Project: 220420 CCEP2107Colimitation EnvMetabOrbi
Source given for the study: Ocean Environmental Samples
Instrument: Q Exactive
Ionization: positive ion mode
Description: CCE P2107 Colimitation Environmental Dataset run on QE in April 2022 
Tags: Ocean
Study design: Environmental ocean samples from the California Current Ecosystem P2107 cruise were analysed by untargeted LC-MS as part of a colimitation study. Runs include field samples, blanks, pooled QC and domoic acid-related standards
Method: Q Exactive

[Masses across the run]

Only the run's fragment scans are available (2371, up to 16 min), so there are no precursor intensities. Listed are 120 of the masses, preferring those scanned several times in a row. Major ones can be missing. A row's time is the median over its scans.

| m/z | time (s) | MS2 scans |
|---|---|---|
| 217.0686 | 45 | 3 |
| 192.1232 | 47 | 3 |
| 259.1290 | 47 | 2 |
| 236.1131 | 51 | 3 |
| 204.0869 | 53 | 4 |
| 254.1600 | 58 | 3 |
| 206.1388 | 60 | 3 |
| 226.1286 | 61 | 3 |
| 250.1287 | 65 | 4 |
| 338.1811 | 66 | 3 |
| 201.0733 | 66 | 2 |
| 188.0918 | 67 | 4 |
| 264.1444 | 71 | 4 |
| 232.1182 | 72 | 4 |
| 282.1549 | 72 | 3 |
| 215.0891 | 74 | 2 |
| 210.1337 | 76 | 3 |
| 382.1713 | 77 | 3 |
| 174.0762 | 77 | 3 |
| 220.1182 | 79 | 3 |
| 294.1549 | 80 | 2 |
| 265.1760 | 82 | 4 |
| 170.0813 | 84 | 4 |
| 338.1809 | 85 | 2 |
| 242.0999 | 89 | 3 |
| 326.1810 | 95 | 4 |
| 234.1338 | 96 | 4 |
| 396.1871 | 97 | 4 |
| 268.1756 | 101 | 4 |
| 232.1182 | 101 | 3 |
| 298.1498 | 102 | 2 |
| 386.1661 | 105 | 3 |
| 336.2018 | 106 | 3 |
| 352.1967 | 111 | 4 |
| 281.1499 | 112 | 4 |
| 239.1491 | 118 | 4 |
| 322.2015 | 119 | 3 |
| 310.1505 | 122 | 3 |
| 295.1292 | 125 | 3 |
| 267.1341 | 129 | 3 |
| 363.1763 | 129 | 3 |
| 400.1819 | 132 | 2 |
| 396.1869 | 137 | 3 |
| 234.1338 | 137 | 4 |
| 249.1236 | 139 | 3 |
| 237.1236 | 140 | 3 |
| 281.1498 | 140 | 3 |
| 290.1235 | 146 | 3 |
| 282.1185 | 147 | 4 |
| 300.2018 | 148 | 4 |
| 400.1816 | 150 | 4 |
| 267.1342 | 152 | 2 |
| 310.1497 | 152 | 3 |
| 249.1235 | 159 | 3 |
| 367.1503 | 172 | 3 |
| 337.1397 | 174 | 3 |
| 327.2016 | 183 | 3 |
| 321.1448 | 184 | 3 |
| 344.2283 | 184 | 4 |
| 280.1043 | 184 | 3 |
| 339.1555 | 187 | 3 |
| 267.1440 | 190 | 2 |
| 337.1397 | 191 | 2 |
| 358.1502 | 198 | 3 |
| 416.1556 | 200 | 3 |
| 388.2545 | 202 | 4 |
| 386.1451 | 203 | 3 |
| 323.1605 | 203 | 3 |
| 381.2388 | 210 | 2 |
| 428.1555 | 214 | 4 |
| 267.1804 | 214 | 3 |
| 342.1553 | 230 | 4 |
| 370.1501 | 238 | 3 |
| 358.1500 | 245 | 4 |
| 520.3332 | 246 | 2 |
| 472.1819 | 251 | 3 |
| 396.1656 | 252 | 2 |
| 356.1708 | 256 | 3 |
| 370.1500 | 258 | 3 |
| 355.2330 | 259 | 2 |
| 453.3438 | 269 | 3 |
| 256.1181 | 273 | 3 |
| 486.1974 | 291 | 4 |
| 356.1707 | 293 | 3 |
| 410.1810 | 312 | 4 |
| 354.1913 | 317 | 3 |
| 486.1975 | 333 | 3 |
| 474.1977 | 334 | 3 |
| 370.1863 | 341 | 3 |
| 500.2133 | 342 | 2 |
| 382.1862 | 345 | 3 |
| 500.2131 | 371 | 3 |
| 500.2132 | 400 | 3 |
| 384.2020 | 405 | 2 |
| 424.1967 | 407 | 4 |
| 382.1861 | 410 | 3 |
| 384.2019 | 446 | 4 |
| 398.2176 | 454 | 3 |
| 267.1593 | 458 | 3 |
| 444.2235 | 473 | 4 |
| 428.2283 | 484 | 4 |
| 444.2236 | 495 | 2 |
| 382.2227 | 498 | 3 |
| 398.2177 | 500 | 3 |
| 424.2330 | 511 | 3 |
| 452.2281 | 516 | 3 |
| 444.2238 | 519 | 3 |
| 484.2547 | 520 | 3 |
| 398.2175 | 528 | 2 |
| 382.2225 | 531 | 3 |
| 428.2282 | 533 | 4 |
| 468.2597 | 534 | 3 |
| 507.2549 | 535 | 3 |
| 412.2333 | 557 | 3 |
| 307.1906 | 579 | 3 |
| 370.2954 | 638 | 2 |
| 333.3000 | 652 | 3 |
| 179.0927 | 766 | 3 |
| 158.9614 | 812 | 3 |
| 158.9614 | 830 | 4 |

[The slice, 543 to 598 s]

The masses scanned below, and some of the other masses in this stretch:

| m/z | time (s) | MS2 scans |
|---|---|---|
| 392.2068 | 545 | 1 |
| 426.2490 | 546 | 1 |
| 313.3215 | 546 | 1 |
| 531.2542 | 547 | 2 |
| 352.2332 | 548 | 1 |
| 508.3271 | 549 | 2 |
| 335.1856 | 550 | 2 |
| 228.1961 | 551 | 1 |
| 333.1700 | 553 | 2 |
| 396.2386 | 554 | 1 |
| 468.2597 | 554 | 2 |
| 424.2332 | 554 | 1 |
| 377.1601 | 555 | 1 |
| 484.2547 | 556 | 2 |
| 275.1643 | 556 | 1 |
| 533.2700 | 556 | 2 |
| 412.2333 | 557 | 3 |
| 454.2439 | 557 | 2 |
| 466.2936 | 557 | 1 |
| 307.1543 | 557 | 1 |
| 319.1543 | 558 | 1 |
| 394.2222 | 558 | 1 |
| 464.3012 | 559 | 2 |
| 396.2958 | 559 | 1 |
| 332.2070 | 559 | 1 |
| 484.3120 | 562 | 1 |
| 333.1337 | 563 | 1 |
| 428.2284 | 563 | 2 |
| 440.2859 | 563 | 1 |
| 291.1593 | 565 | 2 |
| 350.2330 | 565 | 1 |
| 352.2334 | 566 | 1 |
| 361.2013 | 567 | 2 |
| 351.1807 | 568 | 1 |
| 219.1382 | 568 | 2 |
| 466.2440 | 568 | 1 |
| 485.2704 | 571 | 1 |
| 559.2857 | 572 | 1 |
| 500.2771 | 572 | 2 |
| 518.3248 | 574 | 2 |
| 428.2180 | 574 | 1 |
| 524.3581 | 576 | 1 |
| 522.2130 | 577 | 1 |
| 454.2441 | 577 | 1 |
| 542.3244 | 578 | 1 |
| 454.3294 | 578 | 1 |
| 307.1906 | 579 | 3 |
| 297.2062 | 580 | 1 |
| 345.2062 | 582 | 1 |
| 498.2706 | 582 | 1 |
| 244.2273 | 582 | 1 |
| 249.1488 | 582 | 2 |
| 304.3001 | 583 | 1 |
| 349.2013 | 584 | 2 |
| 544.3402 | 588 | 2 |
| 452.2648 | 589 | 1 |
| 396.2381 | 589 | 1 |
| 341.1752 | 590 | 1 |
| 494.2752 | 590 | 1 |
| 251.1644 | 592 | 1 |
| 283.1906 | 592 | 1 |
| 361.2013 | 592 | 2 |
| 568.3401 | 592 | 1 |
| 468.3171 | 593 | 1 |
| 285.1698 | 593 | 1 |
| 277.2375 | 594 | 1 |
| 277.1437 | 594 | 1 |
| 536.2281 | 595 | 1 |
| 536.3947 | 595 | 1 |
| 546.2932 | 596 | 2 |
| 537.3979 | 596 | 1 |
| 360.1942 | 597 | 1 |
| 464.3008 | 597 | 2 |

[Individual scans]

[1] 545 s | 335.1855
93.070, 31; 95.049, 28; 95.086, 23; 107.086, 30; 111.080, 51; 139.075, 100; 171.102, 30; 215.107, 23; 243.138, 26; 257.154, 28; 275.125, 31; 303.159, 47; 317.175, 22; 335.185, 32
Composition C19H27O5+; not identified further. Estimated probability 0.99.
Peaks: 93.070 = C7H9+; 95.049 = C6H7O+; 95.086 = C7H11+; 107.086 = C8H11+; 111.080 = C7H11O+; 139.075 = C8H11O2+ (loss of C11H16O3); 171.102 = C9H15O3+ (loss of C10H12O2); 215.107 = C14H15O2+ (loss of C5H12O3); 243.138 = C16H19O2+ (loss of C3H8O3); 257.154 = C17H21O2+ (loss of C2H6O3); 303.159 = C18H23O4+ (loss of CH4O); 317.175 = C19H25O4+ (loss of H2O); 335.185 = precursor

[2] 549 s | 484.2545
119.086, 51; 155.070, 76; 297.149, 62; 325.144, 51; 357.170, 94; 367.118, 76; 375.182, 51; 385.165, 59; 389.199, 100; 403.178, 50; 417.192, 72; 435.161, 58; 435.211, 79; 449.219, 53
Composition C24H38NO9+; not identified further.

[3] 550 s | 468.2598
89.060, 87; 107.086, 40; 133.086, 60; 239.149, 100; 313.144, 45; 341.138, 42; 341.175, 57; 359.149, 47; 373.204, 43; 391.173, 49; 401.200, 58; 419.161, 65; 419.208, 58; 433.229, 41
Best ion formula, uncertain: C24H38NO8+. Estimated probability 0.57.
Peaks: 89.060 = C4H9O2+; 107.086 = C8H11+; 133.086 = C6H13O3+; 239.149 = C10H23O6+; 341.175 = C21H25O4+

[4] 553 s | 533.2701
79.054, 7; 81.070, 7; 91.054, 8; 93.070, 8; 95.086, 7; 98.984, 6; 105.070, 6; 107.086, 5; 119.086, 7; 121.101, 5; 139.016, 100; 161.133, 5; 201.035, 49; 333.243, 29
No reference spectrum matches. Candidate ion formulas, none certain: C26H46O7PS+ 0.10. Fragments with one fitting formula: 161.133 C12H17+, 121.101 C9H13+, 119.086 C9H11+, 105.070 C8H9+, 95.086 C7H11+, 93.070 C7H9+, 91.054 C7H7+, 81.070 C6H9+, 79.054 C6H7+.

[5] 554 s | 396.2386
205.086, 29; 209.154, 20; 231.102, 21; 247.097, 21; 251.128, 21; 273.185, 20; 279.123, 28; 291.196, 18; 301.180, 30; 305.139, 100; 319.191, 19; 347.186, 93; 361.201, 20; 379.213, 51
C21H34NO6+; most likely C21H30O6 as [M+NH4]+. No structure assigned. Estimated probability 0.99.
Peaks: 205.086 = C12H13O3+ (loss of C9H21NO3); 209.154 = C13H21O2+ (loss of C8H13NO4); 251.128 = C14H19O4+ (loss of C7H15NO2); 273.185 = C18H25O2+ (loss of C3H9NO4); 279.123 = C15H19O5+ (loss of C6H15NO); 291.196 = C18H27O3+ (loss of C3H7NO3); 301.180 = C19H25O3+; 319.191 = C19H27O4+ (loss of C2H7NO2); 347.186 = C20H27O5+; 361.201 = C21H29O5+ (loss of H2O + NH3)

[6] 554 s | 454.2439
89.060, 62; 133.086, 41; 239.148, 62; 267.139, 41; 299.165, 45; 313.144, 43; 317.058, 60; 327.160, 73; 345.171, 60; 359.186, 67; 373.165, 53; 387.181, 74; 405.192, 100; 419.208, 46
C23H36NO8+; most likely C23H32O8 as [M+NH4]+. No structure assigned. Estimated probability 0.97.
Peaks: 89.060 = C4H9O2+; 133.086 = C6H13O3+; 327.160 = C20H23O4+; 345.171 = C20H25O5+; 359.186 = C21H27O5+; 373.165 = C21H25O6+; 387.181 = C22H27O6+; 405.192 = C22H29O7+; 419.208 = C23H31O7+ (loss of H2O + NH3)

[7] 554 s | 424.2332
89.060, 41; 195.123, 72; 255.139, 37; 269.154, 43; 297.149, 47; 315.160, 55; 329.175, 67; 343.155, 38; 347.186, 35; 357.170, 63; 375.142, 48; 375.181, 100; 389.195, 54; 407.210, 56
C22H34NO7+; most likely C22H30O7 as [M+NH4]+. No structure assigned. Estimated probability 0.98.
Peaks: 89.060 = C4H9O2+; 195.123 = C8H19O5+; 297.149 = C19H21O3+; 315.160 = C19H23O4+; 329.175 = C20H25O4+; 343.155 = C20H23O5+; 347.186 = C20H27O5+ (loss of C2H7NO2); 357.170 = C21H25O5+; 375.181 = C21H27O6+; 389.195 = C22H29O6+ (loss of H2O + NH3)

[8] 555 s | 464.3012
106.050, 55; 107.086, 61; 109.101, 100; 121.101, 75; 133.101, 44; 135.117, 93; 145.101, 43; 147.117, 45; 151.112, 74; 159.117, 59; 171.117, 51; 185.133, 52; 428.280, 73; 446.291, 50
Composition C26H42NO6+; not identified further. Estimated probability 1.00.
Peaks: 106.050 = C3H8NO3+; 107.086 = C8H11+; 109.101 = C8H13+; 121.101 = C9H13+; 133.101 = C10H13+; 135.117 = C10H15+; 145.101 = C11H13+; 147.117 = C11H15+; 151.112 = C10H15O+; 159.117 = C12H15+; 171.117 = C13H15+; 185.133 = C14H17+; 428.280 = C26H38NO4+ (loss of 2 H2O); 446.291 = C26H40NO5+ (loss of H2O)

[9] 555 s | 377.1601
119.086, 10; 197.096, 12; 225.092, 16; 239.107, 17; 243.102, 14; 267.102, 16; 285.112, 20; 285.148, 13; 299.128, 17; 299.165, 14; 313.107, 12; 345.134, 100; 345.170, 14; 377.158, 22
C20H25O7+; most likely C20H24O7 as [M+H]+. No structure assigned. Estimated probability 0.88.
Peaks: 119.086 = C9H11+; 197.096 = C14H13O+ (loss of C6H12O6); 225.092 = C15H13O2+ (loss of C5H12O5); 239.107 = C16H15O2+ (loss of C4H10O5); 243.102 = C15H15O3+ (loss of C5H10O4); 267.102 = C17H15O3+; 285.112 = C17H17O4+ (loss of C3H8O3); 285.148 = C18H21O3+ (loss of C2H4O4); 299.128 = C18H19O4+ (loss of C2H6O3); 299.165 = C19H23O3+ (loss of CH2O4); 313.107 = C18H17O5+; 345.134 = C19H21O6+ (loss of CH4O); 377.158 = precursor

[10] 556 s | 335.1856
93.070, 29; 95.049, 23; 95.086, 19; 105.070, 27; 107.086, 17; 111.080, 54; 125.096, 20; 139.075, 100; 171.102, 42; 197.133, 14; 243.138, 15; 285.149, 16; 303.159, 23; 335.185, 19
Composition C19H27O5+; not identified further. Estimated probability 1.00.
Peaks: 93.070 = C7H9+; 95.049 = C6H7O+; 95.086 = C7H11+; 105.070 = C8H9+; 107.086 = C8H11+; 111.080 = C7H11O+; 125.096 = C8H13O+; 139.075 = C8H11O2+ (loss of C11H16O3); 171.102 = C9H15O3+ (loss of C10H12O2); 197.133 = C15H17+ (loss of C4H10O5); 243.138 = C16H19O2+ (loss of C3H8O3); 285.149 = C18H21O3+; 303.159 = C18H23O4+ (loss of CH4O); 335.185 = precursor

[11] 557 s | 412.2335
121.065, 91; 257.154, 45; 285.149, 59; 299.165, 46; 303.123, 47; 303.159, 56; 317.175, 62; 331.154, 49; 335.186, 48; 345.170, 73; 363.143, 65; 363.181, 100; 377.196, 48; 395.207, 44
C21H34NO7+; most likely C21H30O7 as [M+NH4]+. No structure assigned. Estimated probability 0.89.
Peaks: 121.065 = C8H9O+; 285.149 = C18H21O3+; 299.165 = C19H23O3+; 303.159 = C18H23O4+; 317.175 = C19H25O4+; 331.154 = C19H23O5+; 335.186 = C19H27O5+ (loss of C2H7NO2); 345.170 = C20H25O5+; 363.181 = C20H27O6+; 377.196 = C21H29O6+ (loss of H2O + NH3); 395.207 = C21H31O7+ (loss of NH3)

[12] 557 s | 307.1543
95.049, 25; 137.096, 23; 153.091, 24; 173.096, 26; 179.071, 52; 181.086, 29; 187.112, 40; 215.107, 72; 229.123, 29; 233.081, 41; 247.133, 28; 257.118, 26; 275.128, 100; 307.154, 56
C17H23O5+; most likely C17H22O5 as [M+H]+. No structure assigned. Estimated probability 0.90.
Peaks: 95.049 = C6H7O+; 137.096 = C9H13O+ (loss of C8H10O4); 153.091 = C9H13O2+ (loss of C8H10O3); 173.096 = C12H13O+ (loss of C5H10O4); 179.071 = C10H11O3+ (loss of C7H12O2); 181.086 = C10H13O3+ (loss of C7H10O2); 187.112 = C13H15O+ (loss of C4H8O4); 215.107 = C14H15O2+ (loss of C3H8O3); 229.123 = C15H17O2+ (loss of C2H6O3); 233.081 = C13H13O4+ (loss of C4H10O); 247.133 = C15H19O3+ (loss of C2H4O2); 257.118 = C16H17O3+; 275.128 = C16H19O4+ (loss of CH4O); 307.154 = precursor

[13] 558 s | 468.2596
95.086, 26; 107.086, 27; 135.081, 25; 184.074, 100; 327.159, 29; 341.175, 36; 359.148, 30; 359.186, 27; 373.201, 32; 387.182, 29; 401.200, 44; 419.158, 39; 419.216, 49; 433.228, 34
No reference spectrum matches. No formula scored well. Fragments with one fitting formula: 135.081 C9H11O+, 107.086 C8H11+, 95.086 C7H11+.

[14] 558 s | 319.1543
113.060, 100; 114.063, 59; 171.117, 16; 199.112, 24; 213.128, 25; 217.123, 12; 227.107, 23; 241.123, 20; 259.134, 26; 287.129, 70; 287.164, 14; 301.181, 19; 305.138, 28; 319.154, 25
Best ion formula, uncertain: C18H23O5+. Estimated probability 0.77.
Peaks: 113.060 = C6H9O2+; 171.117 = C13H15+ (loss of C5H8O5); 199.112 = C14H15O+ (loss of C4H8O4); 213.128 = C15H17O+ (loss of C3H6O4); 217.123 = C14H17O2+ (loss of C4H6O3); 227.107 = C15H15O2+ (loss of C3H8O3); 241.123 = C16H17O2+ (loss of C2H6O3); 259.134 = C16H19O3+ (loss of C2H4O2); 287.129 = C17H19O4+ (loss of CH4O); 305.138 = C17H21O5+ (loss of CH2); 319.154 = precursor

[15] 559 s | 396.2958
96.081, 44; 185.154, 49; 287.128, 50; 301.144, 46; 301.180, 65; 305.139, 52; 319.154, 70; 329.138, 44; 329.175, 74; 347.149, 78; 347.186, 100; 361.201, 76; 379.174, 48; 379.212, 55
Composition C19H42NO7+; not identified further. A better scan would help confirm this. Much of the strong signal is not assigned to this ion.

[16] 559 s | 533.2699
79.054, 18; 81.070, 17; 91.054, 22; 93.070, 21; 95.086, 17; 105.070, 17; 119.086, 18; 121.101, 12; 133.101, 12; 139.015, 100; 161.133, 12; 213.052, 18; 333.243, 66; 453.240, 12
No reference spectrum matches. Candidate ion formulas, none certain: C26H46O7PS+ 0.10. Fragments with one fitting formula: 161.133 C12H17+, 133.101 C10H13+, 121.101 C9H13+, 119.086 C9H11+, 105.070 C8H9+, 95.086 C7H11+, 93.070 C7H9+, 91.054 C7H7+, 81.070 C6H9+, 79.054 C6H7+.

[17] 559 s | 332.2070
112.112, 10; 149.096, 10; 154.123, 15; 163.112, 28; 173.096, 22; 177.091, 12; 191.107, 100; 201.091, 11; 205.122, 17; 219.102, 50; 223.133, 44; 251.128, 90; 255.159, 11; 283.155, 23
C16H30NO6+; most likely C16H26O6 as [M+NH4]+. No structure assigned. Estimated probability 0.97.
Peaks: 149.096 = C10H13O+; 154.123 = C9H16NO+ (loss of C7H14O5); 163.112 = C11H15O+; 173.096 = C12H13O+; 177.091 = C11H13O2+; 201.091 = C13H13O2+; 205.122 = C13H17O2+; 219.102 = C13H15O3+; 223.133 = C13H19O3+; 251.128 = C14H19O4+; 255.159 = C14H23O4+ (loss of C2H7NO2); 283.155 = C15H23O5+

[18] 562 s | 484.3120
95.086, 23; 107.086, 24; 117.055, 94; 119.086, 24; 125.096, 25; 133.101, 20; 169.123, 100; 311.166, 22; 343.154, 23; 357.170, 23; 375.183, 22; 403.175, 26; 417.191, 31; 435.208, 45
C22H46NO10+; most likely C22H42O10 as [M+NH4]+. No structure assigned. A better scan would help confirm this. Estimated probability 0.82.
Peaks: 95.086 = C7H11+; 107.086 = C8H11+; 117.055 = C5H9O3+; 119.086 = C9H11+; 125.096 = C8H13O+; 133.101 = C10H13+; 169.123 = C10H17O2+

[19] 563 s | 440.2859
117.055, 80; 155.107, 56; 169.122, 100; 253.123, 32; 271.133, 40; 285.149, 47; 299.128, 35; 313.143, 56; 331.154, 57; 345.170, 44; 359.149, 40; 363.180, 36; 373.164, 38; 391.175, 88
Composition C20H42NO9+; not identified further. A better scan would help confirm this. Much of the strong signal is not assigned to this ion.

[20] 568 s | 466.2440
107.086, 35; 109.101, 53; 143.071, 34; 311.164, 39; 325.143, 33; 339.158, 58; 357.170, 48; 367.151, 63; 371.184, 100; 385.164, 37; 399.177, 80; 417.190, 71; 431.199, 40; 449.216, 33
C24H36NO8+; most likely C24H32O8 as [M+NH4]+. No structure assigned. Estimated probability 0.97.
Peaks: 107.086 = C8H11+; 109.101 = C8H13+; 143.071 = C7H11O3+; 357.170 = C21H25O5+; 385.164 = C22H25O6+; 417.190 = C23H29O7+

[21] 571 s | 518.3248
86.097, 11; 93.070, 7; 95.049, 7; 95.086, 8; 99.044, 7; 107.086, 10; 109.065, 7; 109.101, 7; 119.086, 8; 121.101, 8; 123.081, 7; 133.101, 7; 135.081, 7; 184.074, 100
C26H49NO7P+; most likely C26H48NO7P as [M+H]+. No structure assigned. A better scan would help confirm this. Estimated probability 0.86.
Peaks: 86.097 = C5H12N+; 93.070 = C7H9+; 95.049 = C6H7O+; 95.086 = C7H11+; 99.044 = C5H7O2+; 107.086 = C8H11+; 109.065 = C7H9O+; 109.101 = C8H13+; 119.086 = C9H11+; 121.101 = C9H13+; 123.081 = C8H11O+; 133.101 = C10H13+; 135.081 = C9H11O+; 184.074 = C5H15NO4P+

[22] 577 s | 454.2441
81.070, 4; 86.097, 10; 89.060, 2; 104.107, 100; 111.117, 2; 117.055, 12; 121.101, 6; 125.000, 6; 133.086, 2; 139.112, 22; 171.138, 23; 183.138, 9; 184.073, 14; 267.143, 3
Composition C23H36NO8+; not identified further. A better scan would help confirm this. Estimated probability 0.96.
Peaks: 117.055 = C5H9O3+; 121.101 = C9H13+; 139.112 = C9H15O+; 171.138 = C10H19O2+; 183.138 = C11H19O2+

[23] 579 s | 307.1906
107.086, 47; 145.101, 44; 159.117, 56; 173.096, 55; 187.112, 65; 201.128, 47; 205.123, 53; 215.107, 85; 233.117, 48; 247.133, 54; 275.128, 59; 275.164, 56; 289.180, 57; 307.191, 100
Composition C18H27O4+; not identified further. Estimated probability 1.00.
Peaks: 107.086 = C8H11+; 145.101 = C11H13+ (loss of C7H14O4); 159.117 = C12H15+ (loss of C6H12O4); 173.096 = C12H13O+ (loss of C6H14O3); 187.112 = C13H15O+ (loss of C5H12O3); 201.128 = C14H17O+ (loss of C4H10O3); 205.123 = C13H17O2+ (loss of C5H10O2); 233.117 = C14H17O3+ (loss of C4H10O); 247.133 = C15H19O3+ (loss of C3H8O); 275.164 = C17H23O3+ (loss of CH4O); 289.180 = C18H25O3+ (loss of H2O); 307.191 = precursor

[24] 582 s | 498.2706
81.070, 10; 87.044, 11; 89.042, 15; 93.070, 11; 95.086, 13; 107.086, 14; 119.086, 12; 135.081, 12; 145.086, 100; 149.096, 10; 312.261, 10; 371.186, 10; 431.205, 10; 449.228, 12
C25H40NO9+; most likely C25H36O9 as [M+NH4]+. No structure assigned. Estimated probability 0.97.
Peaks: 81.070 = C6H9+; 87.044 = C4H7O2+; 93.070 = C7H9+; 95.086 = C7H11+; 107.086 = C8H11+; 119.086 = C9H11+; 135.081 = C9H11O+; 145.086 = C7H13O3+; 149.096 = C10H13O+; 371.186 = C22H27O5+

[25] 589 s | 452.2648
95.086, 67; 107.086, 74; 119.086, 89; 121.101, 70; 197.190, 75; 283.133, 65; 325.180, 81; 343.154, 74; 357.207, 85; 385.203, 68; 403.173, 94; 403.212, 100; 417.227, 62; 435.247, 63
C24H38NO7+; most likely C24H34O7 as [M+NH4]+. No structure assigned. Estimated probability 0.98.
Peaks: 95.086 = C7H11+; 107.086 = C8H11+; 119.086 = C9H11+; 121.101 = C9H13+; 197.190 = C13H25O+; 325.180 = C21H25O3+; 357.207 = C22H29O4+; 403.212 = C23H31O6+; 417.227 = C24H33O6+ (loss of H2O + NH3)

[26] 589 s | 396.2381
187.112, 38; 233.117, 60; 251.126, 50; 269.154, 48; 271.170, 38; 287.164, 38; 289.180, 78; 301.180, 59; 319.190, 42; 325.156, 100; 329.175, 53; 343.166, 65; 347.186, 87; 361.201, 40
C21H34NO6+; most likely C21H30O6 as [M+NH4]+. No structure assigned. Estimated probability 0.99.
Peaks: 187.112 = C13H15O+; 233.117 = C14H17O3+ (loss of C7H17NO3); 269.154 = C18H21O2+; 271.170 = C18H23O2+; 287.164 = C18H23O3+; 289.180 = C18H25O3+ (loss of C3H9NO3); 301.180 = C19H25O3+; 319.190 = C19H27O4+ (loss of C2H7NO2); 329.175 = C20H25O4+; 347.186 = C20H27O5+; 361.201 = C21H29O5+ (loss of H2O + NH3)

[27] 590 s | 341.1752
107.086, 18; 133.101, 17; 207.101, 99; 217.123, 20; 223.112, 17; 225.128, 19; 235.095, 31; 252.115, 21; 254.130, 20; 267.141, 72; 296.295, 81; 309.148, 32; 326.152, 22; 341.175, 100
Composition C21H25O4+; not identified further. Estimated probability 0.98.
Peaks: 107.086 = C8H11+; 133.101 = C10H13+; 207.101 = C12H15O3+ (loss of C9H10O); 217.123 = C14H17O2+ (loss of C7H8O2); 223.112 = C16H15O+ (loss of C5H10O3); 225.128 = C16H17O+ (loss of C5H8O3); 252.115 = C17H16O2+•; 254.130 = C17H18O2+•; 309.148 = C20H21O3+ (loss of CH4O); 326.152 = C20H22O4+•; 341.175 = precursor

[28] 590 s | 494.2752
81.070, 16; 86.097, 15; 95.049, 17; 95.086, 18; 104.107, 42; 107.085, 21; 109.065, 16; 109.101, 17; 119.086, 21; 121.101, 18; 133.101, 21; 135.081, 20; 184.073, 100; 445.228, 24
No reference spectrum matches. Candidate ion formulas, none certain: C26H40NO8+ 0.81. If C26H40NO8+: peaks explained: 135.081 C9H11O+, 133.101 C10H13+, 121.101 C9H13+, 119.086 C9H11+, 109.101 C8H13+, 109.065 C7H9O+, 107.085 C8H11+, 95.086 C7H11+, 95.049 C6H7O+, 81.070 C6H9+.

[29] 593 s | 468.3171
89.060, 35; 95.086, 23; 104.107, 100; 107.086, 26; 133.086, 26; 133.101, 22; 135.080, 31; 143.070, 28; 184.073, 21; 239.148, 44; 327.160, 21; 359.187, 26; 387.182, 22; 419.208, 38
Best ion formula, uncertain: C22H46NO9+. A better scan would help confirm this. Estimated probability 0.82.
Peaks: 89.060 = C4H9O2+; 95.086 = C7H11+; 107.086 = C8H11+; 133.086 = C6H13O3+; 133.101 = C10H13+; 135.080 = C9H11O+; 143.070 = C7H11O3+

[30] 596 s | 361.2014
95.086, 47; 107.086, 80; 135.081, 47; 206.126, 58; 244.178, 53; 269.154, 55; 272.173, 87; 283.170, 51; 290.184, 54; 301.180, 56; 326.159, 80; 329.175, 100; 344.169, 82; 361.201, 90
Appears at about the same time as scan 26, and the two masses fit one molecule, C21H30O6, as [M+NH4]+ there and [M+H-H2O]+ here. So this ion is probably C21H29O5+.
Peaks: 95.086 = C7H11+; 107.086 = C8H11+; 135.081 = C9H11O+; 269.154 = C18H21O2+ (loss of C3H8O3); 283.170 = C19H23O2+ (loss of C2H6O3); 301.180 = C19H25O3+ (loss of C2H4O2); 329.175 = C20H25O4+ (loss of CH4O); 361.201 = precursor

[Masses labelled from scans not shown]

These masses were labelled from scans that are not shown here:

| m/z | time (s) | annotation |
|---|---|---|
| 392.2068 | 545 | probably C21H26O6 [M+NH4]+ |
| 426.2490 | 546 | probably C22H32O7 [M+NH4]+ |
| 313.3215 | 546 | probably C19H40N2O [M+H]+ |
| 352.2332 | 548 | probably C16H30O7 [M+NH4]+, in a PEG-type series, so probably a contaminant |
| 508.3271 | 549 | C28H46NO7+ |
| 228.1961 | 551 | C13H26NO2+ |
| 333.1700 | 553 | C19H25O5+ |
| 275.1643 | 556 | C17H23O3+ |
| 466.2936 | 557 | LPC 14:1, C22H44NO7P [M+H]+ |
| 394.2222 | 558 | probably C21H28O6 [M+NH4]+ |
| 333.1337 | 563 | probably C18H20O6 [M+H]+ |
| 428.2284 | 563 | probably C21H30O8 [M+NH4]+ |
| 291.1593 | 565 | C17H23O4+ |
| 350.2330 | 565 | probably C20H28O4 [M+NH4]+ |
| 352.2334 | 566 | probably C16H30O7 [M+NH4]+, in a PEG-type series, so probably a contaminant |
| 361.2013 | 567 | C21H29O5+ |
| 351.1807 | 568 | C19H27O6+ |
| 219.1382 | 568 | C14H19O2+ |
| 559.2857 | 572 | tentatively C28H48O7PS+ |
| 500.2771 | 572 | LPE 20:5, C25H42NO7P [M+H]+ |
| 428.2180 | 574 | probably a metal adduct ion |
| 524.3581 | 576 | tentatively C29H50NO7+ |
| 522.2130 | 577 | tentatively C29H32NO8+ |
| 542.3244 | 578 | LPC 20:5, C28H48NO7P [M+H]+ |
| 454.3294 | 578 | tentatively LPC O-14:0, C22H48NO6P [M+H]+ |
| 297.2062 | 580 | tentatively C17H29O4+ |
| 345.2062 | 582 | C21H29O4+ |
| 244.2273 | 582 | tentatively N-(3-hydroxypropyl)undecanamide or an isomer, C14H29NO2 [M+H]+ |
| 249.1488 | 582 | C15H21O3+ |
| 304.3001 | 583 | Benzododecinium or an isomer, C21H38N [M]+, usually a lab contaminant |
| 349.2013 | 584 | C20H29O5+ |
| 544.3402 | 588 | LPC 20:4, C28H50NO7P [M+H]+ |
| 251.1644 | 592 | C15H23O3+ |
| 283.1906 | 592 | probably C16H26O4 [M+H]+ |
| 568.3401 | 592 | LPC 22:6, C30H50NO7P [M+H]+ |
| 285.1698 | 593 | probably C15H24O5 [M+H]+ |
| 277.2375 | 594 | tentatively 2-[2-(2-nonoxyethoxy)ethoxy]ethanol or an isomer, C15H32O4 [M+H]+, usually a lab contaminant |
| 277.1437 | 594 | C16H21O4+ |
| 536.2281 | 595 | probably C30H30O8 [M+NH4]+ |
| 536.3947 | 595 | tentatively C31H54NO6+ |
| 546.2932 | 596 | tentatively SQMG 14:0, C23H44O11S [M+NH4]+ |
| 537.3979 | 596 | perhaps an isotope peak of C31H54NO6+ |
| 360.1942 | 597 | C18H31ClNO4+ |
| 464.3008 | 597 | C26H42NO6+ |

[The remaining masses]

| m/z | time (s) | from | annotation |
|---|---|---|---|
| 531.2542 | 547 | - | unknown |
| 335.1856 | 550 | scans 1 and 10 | C19H27O5+ |
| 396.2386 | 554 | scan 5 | probably C21H30O6 [M+NH4]+ |
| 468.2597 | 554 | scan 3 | tentatively C24H38NO8+ |
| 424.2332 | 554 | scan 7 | probably C22H30O7 [M+NH4]+ |
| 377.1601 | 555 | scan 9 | probably C20H24O7 [M+H]+ |
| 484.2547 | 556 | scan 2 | probably C24H38NO9+ |
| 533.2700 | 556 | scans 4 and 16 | unknown |
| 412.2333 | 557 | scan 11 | probably C21H30O7 [M+NH4]+ |
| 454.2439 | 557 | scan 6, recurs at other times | probably C23H32O8 [M+NH4]+ (perhaps background, or a peak's tail) |
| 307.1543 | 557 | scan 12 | probably C17H22O5 [M+H]+ |
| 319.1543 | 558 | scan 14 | tentatively C18H23O5+ |
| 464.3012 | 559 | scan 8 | C26H42NO6+ |
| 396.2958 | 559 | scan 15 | probably C19H42NO7+ (the spectrum may be mixed) |
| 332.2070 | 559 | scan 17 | probably C16H26O6 [M+NH4]+ |
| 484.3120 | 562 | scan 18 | probably C22H42O10 [M+NH4]+, in a PEG-type series, so probably a contaminant |
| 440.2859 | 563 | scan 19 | probably C20H42NO9+ (the spectrum may be mixed), in a PEG-type series, so probably a contaminant |
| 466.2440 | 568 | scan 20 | probably C24H32O8 [M+NH4]+ |
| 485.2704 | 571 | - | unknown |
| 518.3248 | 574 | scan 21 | probably C26H48NO7P [M+H]+ |
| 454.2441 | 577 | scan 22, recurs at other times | probably C23H36NO8+ (perhaps background, or a peak's tail) |
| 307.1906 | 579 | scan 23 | C18H27O4+ |
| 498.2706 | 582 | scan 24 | probably C25H36O9 [M+NH4]+ |
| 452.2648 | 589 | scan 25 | probably C24H34O7 [M+NH4]+ |
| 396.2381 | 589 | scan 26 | probably C21H30O6 [M+NH4]+ |
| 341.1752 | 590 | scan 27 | C21H25O4+ |
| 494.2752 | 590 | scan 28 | unknown |
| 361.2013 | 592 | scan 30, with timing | probably [M+H-H2O]+ of the molecule that gives 396.2381 (C21H30O6) |
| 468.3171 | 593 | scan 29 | tentatively C22H46NO9+ |

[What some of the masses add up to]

- At 589 s, 2 masses probably come from one molecule, C21H30O6: 396.2381 [M+NH4]+ and 361.2013 [M+H-H2O]+.